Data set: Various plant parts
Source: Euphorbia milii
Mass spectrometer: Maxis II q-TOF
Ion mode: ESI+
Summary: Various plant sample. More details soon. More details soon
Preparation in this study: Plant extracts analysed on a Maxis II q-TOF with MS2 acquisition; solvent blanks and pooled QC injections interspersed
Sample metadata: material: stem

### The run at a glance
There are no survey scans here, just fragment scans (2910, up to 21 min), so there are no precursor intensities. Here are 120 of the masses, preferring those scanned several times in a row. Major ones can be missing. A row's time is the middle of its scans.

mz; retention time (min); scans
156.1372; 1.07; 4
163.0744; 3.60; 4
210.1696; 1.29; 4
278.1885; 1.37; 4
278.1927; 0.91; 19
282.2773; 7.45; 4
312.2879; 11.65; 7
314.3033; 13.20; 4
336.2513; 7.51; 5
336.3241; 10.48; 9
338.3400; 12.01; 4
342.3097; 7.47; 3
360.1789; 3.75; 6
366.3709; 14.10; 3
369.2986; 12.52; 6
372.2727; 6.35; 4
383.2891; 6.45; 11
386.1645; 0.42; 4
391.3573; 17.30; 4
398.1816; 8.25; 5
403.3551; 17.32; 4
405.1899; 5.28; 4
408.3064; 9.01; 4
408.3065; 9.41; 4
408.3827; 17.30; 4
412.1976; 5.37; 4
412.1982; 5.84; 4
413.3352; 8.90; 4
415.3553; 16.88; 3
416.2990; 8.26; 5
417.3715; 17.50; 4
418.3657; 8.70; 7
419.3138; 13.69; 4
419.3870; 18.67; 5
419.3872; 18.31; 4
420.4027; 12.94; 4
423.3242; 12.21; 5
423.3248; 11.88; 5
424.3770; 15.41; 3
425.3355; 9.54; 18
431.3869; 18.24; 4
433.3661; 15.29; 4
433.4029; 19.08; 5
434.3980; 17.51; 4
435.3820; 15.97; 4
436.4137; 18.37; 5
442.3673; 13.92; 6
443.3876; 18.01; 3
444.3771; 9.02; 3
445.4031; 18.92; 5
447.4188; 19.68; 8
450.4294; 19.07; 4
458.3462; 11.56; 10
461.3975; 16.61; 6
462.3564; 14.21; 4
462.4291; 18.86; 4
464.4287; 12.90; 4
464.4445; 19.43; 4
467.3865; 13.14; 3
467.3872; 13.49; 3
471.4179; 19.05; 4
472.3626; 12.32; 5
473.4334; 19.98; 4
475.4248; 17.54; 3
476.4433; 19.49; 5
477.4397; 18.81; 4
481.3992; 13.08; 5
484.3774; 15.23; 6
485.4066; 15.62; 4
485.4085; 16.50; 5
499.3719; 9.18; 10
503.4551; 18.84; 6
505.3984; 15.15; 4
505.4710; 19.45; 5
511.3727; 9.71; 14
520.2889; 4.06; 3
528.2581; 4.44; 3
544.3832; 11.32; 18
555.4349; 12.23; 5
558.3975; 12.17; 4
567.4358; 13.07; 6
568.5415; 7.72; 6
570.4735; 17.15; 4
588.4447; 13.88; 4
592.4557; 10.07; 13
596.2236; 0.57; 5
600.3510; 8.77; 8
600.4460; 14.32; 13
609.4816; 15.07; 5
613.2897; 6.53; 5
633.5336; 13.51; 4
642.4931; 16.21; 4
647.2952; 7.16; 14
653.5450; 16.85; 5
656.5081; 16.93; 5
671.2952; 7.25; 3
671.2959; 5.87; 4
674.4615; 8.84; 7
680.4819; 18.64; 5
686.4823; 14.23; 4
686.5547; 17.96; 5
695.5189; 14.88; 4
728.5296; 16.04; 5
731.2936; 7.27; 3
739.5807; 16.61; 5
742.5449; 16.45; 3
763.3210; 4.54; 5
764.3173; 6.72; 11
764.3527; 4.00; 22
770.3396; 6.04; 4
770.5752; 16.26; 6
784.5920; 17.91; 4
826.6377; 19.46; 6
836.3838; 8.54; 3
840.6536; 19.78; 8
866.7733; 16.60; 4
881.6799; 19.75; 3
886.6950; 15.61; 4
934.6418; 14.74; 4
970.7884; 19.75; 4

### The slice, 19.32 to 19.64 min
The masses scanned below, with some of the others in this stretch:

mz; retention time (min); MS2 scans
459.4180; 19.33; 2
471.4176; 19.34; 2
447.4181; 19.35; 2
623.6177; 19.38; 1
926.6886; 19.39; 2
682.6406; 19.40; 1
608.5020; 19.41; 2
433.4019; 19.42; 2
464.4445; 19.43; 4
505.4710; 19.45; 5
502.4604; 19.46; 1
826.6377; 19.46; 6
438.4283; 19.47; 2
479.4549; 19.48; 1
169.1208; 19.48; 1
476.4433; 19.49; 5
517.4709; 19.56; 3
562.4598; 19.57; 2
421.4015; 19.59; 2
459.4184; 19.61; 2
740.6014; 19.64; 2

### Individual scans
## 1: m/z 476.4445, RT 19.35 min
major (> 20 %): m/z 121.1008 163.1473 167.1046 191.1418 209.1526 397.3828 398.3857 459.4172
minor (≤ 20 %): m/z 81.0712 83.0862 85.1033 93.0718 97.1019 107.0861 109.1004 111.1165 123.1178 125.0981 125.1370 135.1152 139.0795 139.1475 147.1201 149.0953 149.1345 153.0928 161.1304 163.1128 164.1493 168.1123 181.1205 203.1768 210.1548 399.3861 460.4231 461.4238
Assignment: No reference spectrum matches. Ranked ion formulas (unconfirmed): C31H58NO2+ 0.90. Under C31H58NO2+: assigned product ions: 459.4172 C31H55O2+, 397.3828 C29H49+, 209.1526 C13H21O2+, 203.1768 C15H23+, 191.1418 C13H19O+, 181.1205 C11H17O2+, 167.1046 C10H15O2+, 163.1473 C12H19+, 163.1128 C11H15O+, 161.1304 C12H17+, 149.0953 C10H13O+, 139.1475 C10H19+, 135.1152 C10H15+, 123.1178 C9H15+, 121.1008 C9H13+, 111.1165 C8H15+, 109.1004 C8H13+, 107.0861 C8H11+, 97.1019 C7H13+, 83.0862 C6H11+, 81.0712 C6H9+. Neutral losses: NH3 to 459.4172.

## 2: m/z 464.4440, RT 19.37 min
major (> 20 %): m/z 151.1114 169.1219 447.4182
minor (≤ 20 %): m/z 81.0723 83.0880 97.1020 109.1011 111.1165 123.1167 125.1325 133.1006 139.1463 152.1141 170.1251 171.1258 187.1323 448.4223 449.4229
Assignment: Tentative composition C30H58NO2+. Confidence 0.51.
Peaks:
123.1167 C9H15+
151.1114 C10H15O+
169.1219 C10H17O2+
447.4182 C30H55O2+

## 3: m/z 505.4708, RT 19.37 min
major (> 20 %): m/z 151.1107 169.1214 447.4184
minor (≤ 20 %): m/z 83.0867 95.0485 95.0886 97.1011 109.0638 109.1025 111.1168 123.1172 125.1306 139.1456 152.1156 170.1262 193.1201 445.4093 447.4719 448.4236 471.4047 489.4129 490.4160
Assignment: Tentative composition C32H61N2O2+. Another ion of the same compound would help confirm this. Confidence 0.60.
Peaks:
111.1168 C8H15+
123.1172 C9H15+
151.1107 C10H15O+
169.1214 C10H17O2+
447.4184 C30H55O2+

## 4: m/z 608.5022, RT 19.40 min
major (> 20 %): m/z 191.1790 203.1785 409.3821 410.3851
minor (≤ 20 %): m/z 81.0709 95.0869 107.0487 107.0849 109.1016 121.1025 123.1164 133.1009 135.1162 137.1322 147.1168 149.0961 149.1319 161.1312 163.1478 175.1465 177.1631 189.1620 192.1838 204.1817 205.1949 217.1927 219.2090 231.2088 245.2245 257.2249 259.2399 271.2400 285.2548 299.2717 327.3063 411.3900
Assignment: Ion C40H66NO3+, likely [M+NH4]+ of C40H62O3; structure open. Confidence 0.82. Class: Prenol lipids.
Peaks:
95.0869 C7H11+
107.0487 C7H7O+
107.0849 C8H11+
109.1016 C8H13+
121.1025 C9H13+
123.1164 C9H15+
133.1009 C10H13+
135.1162 C10H15+
137.1322 C10H17+
147.1168 C11H15+
149.0961 C10H13O+
149.1319 C11H17+
161.1312 C12H17+
163.1478 C12H19+
175.1465 C13H19+
177.1631 C13H21+
189.1620 C14H21+
191.1790 C14H23+
203.1785 C15H23+
205.1949 C15H25+
217.1927 C16H25+
219.2090 C16H27+
231.2088 C17H27+
245.2245 C18H29+
257.2249 C19H29+
259.2399 C19H31+
271.2400 C20H31+
285.2548 C21H33+
299.2717 C22H35+
409.3821 C30H49+

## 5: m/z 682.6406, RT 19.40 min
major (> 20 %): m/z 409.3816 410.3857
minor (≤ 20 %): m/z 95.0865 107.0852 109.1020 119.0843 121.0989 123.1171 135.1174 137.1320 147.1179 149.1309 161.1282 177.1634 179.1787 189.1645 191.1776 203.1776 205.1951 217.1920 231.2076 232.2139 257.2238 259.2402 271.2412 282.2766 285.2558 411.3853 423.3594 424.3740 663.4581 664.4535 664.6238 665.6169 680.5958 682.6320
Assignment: Ion C46H84NO2+, likely [M+NH4]+ of C46H80O2; structure open. Confidence 0.92.
Peaks:
95.0865 C7H11+
109.1020 C8H13+
123.1171 C9H15+
137.1320 C10H17+
177.1634 C13H21+
191.1776 C14H23+
203.1776 C15H23+
205.1951 C15H25+
231.2076 C17H27+
259.2402 C19H31+
271.2412 C20H31+
282.2766 C18H36NO+
285.2558 C21H33+
409.3816 C30H49+

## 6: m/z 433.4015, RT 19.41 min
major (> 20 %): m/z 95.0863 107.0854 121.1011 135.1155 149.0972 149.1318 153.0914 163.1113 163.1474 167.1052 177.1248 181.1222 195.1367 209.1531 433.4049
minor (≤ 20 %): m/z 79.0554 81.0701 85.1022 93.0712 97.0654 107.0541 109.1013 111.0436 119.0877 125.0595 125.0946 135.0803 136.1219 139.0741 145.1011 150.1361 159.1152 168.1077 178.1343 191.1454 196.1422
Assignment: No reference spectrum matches. Ranked ion formulas (unconfirmed): C29H53O2+ 0.41; C24H53N2O4+ 0.21. By mass alone: 95.0863 C7H11+, 93.0712 C7H9+, 85.1022 C6H13+, 79.0554 C6H7+.

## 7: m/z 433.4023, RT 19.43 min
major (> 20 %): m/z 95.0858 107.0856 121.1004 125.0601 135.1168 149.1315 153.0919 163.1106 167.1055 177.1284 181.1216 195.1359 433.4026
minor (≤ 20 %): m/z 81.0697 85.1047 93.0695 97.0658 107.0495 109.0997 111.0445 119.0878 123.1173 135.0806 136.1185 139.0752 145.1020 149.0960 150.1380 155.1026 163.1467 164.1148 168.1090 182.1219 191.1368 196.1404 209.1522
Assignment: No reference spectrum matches. Ranked ion formulas (unconfirmed): C29H53O2+ 0.67. Under C29H53O2+: fragment formulas: 209.1522 C13H21O2+, 195.1359 C12H19O2+, 181.1216 C11H17O2+, 177.1284 C12H17O+, 167.1055 C10H15O2+, 163.1467 C12H19+, 163.1106 C11H15O+, 153.0919 C9H13O2+, 149.1315 C11H17+, 149.0960 C10H13O+, 145.1020 C11H13+, 139.0752 C8H11O2+, 135.1168 C10H15+, 135.0806 C9H11O+, 125.0601 C7H9O2+, 123.1173 C9H15+, 121.1004 C9H13+, 111.0445 C6H7O2+, 109.0997 C8H13+, 107.0856 C8H11+, 107.0495 C7H7O+, 97.0658 C6H9O+, 95.0858 C7H11+, 93.0695 C7H9+, 81.0697 C6H9+.

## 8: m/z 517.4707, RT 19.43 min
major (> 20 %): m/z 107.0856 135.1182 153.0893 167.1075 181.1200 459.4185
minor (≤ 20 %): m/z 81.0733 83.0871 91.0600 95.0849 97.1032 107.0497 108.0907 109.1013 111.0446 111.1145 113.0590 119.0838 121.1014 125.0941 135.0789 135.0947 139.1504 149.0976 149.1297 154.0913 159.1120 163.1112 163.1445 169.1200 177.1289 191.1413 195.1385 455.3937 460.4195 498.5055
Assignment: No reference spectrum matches. Ranked ion formulas (unconfirmed): C33H61N2O2+ 0.29. By mass alone: 135.1182 C10H15+, 83.0871 C6H11+.

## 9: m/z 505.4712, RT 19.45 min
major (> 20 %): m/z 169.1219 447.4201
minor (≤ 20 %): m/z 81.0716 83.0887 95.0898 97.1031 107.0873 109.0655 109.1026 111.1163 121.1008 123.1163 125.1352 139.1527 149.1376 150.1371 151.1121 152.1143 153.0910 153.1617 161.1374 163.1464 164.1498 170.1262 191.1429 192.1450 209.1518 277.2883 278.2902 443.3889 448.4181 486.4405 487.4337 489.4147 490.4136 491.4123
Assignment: Tentative composition C32H61N2O2+. Another ion of the same compound would help confirm this. Confidence 0.81.
Peaks:
111.1163 C8H15+
121.1008 C9H13+
123.1163 C9H15+
151.1121 C10H15O+
163.1464 C12H19+
169.1219 C10H17O2+
191.1429 C13H19O+
447.4201 C30H55O2+
448.4181 C29H54NO2+

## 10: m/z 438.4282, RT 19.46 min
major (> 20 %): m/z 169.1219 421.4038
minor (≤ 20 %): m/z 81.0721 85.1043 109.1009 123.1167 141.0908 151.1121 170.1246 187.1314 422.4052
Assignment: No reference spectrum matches. Ranked ion formulas (unconfirmed): C28H56NO2+ 0.88. Under C28H56NO2+: assigned product ions: 421.4038 C28H53O2+, 169.1219 C10H17O2+, 123.1167 C9H15+. Neutral losses: NH3 to 421.4038.

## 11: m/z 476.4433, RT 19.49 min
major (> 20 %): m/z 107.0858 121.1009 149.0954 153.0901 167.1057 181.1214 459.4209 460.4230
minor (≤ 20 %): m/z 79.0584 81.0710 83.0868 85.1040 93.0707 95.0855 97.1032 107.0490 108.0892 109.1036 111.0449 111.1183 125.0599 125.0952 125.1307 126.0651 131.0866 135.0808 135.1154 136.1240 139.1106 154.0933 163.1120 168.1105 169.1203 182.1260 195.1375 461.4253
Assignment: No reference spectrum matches. Ranked ion formulas (unconfirmed): C31H58NO2+ 0.68. If right, neutral C31H57NO2, [M+H]+. Under C31H58NO2+: assigned ions: 459.4209 C31H55O2+, 181.1214 C11H17O2+, 169.1203 C10H17O2+, 167.1057 C10H15O2+, 163.1120 C11H15O+, 153.0901 C9H13O2+, 149.0954 C10H13O+, 135.1154 C10H15+, 135.0808 C9H11O+, 125.1307 C9H17+, 125.0952 C8H13O+, 121.1009 C9H13+, 111.0449 C6H7O2+, 107.0858 C8H11+, 107.0490 C7H7O+, 95.0855 C7H11+, 93.0707 C7H9+.

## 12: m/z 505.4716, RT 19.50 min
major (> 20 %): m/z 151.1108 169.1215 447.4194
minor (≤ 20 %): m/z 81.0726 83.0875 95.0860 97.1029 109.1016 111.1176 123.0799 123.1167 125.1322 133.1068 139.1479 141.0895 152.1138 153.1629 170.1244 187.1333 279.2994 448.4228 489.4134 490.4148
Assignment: Tentative composition C32H61N2O2+. Another ion of the same compound would help confirm this. Confidence 0.80.
Peaks:
97.1029 C7H13+
123.1167 C9H15+
151.1108 C10H15O+
169.1215 C10H17O2+
447.4194 C30H55O2+

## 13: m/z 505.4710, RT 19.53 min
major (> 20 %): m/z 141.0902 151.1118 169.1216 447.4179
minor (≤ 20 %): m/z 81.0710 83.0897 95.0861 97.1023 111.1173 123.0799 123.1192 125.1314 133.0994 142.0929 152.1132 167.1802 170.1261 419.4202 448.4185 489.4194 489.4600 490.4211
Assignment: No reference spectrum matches. Ranked ion formulas (unconfirmed): C32H61N2O2+ 0.56. Under C32H61N2O2+: assigned ions: 447.4179 C30H55O2+, 169.1216 C10H17O2+, 151.1118 C10H15O+, 141.0902 C8H13O2+, 123.0799 C8H11O+.

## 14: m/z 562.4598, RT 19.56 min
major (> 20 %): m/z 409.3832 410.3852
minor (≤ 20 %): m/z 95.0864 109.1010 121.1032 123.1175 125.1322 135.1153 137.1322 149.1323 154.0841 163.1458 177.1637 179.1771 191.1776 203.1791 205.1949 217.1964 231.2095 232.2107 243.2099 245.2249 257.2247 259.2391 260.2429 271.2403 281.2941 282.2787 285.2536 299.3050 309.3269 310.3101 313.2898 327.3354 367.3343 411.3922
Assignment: Tentative composition C38H60NO2+. A better scan would help confirm this. Confidence 0.79.
Peaks:
137.1322 C10H17+
177.1637 C13H21+
205.1949 C15H25+
231.2095 C17H27+
259.2391 C19H31+
409.3832 C30H49+

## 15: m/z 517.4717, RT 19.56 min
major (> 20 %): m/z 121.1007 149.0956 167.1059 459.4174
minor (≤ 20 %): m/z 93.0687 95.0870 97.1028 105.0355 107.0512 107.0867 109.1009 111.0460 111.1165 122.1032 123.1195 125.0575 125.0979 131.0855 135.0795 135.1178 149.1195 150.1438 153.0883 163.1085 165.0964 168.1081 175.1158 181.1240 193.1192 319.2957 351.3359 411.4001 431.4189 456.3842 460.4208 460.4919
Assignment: Tentative composition C33H61N2O2+. Another ion of the same compound would help confirm this. Confidence 0.81.
Peaks:
93.0687 C7H9+
95.0870 C7H11+
111.1165 C8H15+
121.1007 C9H13+
131.0855 C10H11+
149.0956 C10H13O+
167.1059 C10H15O2+
181.1240 C11H17O2+
411.4001 C30H51+
459.4174 C31H55O2+

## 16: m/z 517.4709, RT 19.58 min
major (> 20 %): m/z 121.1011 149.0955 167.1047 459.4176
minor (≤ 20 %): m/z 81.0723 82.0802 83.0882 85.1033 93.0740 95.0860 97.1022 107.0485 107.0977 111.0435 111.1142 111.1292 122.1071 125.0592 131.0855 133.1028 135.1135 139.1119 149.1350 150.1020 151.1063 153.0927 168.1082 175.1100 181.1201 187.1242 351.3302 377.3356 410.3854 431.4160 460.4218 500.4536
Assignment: Tentative composition C33H61N2O2+. Another ion of the same compound would help confirm this. Confidence 0.64.
Peaks:
107.0485 C7H7O+
111.0435 C6H7O2+
121.1011 C9H13+
125.0592 C7H9O2+
139.1119 C9H15O+
149.0955 C10H13O+
167.1047 C10H15O2+
181.1201 C11H17O2+
459.4176 C31H55O2+

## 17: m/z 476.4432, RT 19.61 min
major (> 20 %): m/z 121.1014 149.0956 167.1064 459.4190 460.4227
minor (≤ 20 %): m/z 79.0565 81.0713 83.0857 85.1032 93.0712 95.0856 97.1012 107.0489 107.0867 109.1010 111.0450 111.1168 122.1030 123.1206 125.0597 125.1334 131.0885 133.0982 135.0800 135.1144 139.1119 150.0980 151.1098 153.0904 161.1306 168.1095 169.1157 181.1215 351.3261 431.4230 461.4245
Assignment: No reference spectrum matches. Ranked ion formulas (unconfirmed): C31H58NO2+ 0.83. Under C31H58NO2+: fragment formulas: 459.4190 C31H55O2+, 167.1064 C10H15O2+, 153.0904 C9H13O2+, 149.0956 C10H13O+, 125.0597 C7H9O2+, 121.1014 C9H13+, 107.0867 C8H11+, 107.0489 C7H7O+, 93.0712 C7H9+. Neutral losses: NH3 to 459.4190.

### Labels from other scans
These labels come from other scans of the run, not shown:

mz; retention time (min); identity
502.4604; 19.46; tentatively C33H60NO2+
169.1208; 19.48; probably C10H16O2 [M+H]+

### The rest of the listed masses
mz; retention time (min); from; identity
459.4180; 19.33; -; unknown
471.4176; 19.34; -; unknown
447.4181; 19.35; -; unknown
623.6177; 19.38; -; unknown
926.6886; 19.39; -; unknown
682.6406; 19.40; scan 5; probably C46H80O2 [M+NH4]+
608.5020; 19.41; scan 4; probably C40H62O3 [M+NH4]+
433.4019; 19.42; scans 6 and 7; unknown
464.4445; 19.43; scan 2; tentatively C30H58NO2+
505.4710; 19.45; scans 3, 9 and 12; tentatively C32H61N2O2+
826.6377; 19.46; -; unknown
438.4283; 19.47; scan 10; unknown
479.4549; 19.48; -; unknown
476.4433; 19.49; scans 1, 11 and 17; unknown
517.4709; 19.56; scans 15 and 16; tentatively C33H61N2O2+
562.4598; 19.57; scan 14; tentatively C38H60NO2+
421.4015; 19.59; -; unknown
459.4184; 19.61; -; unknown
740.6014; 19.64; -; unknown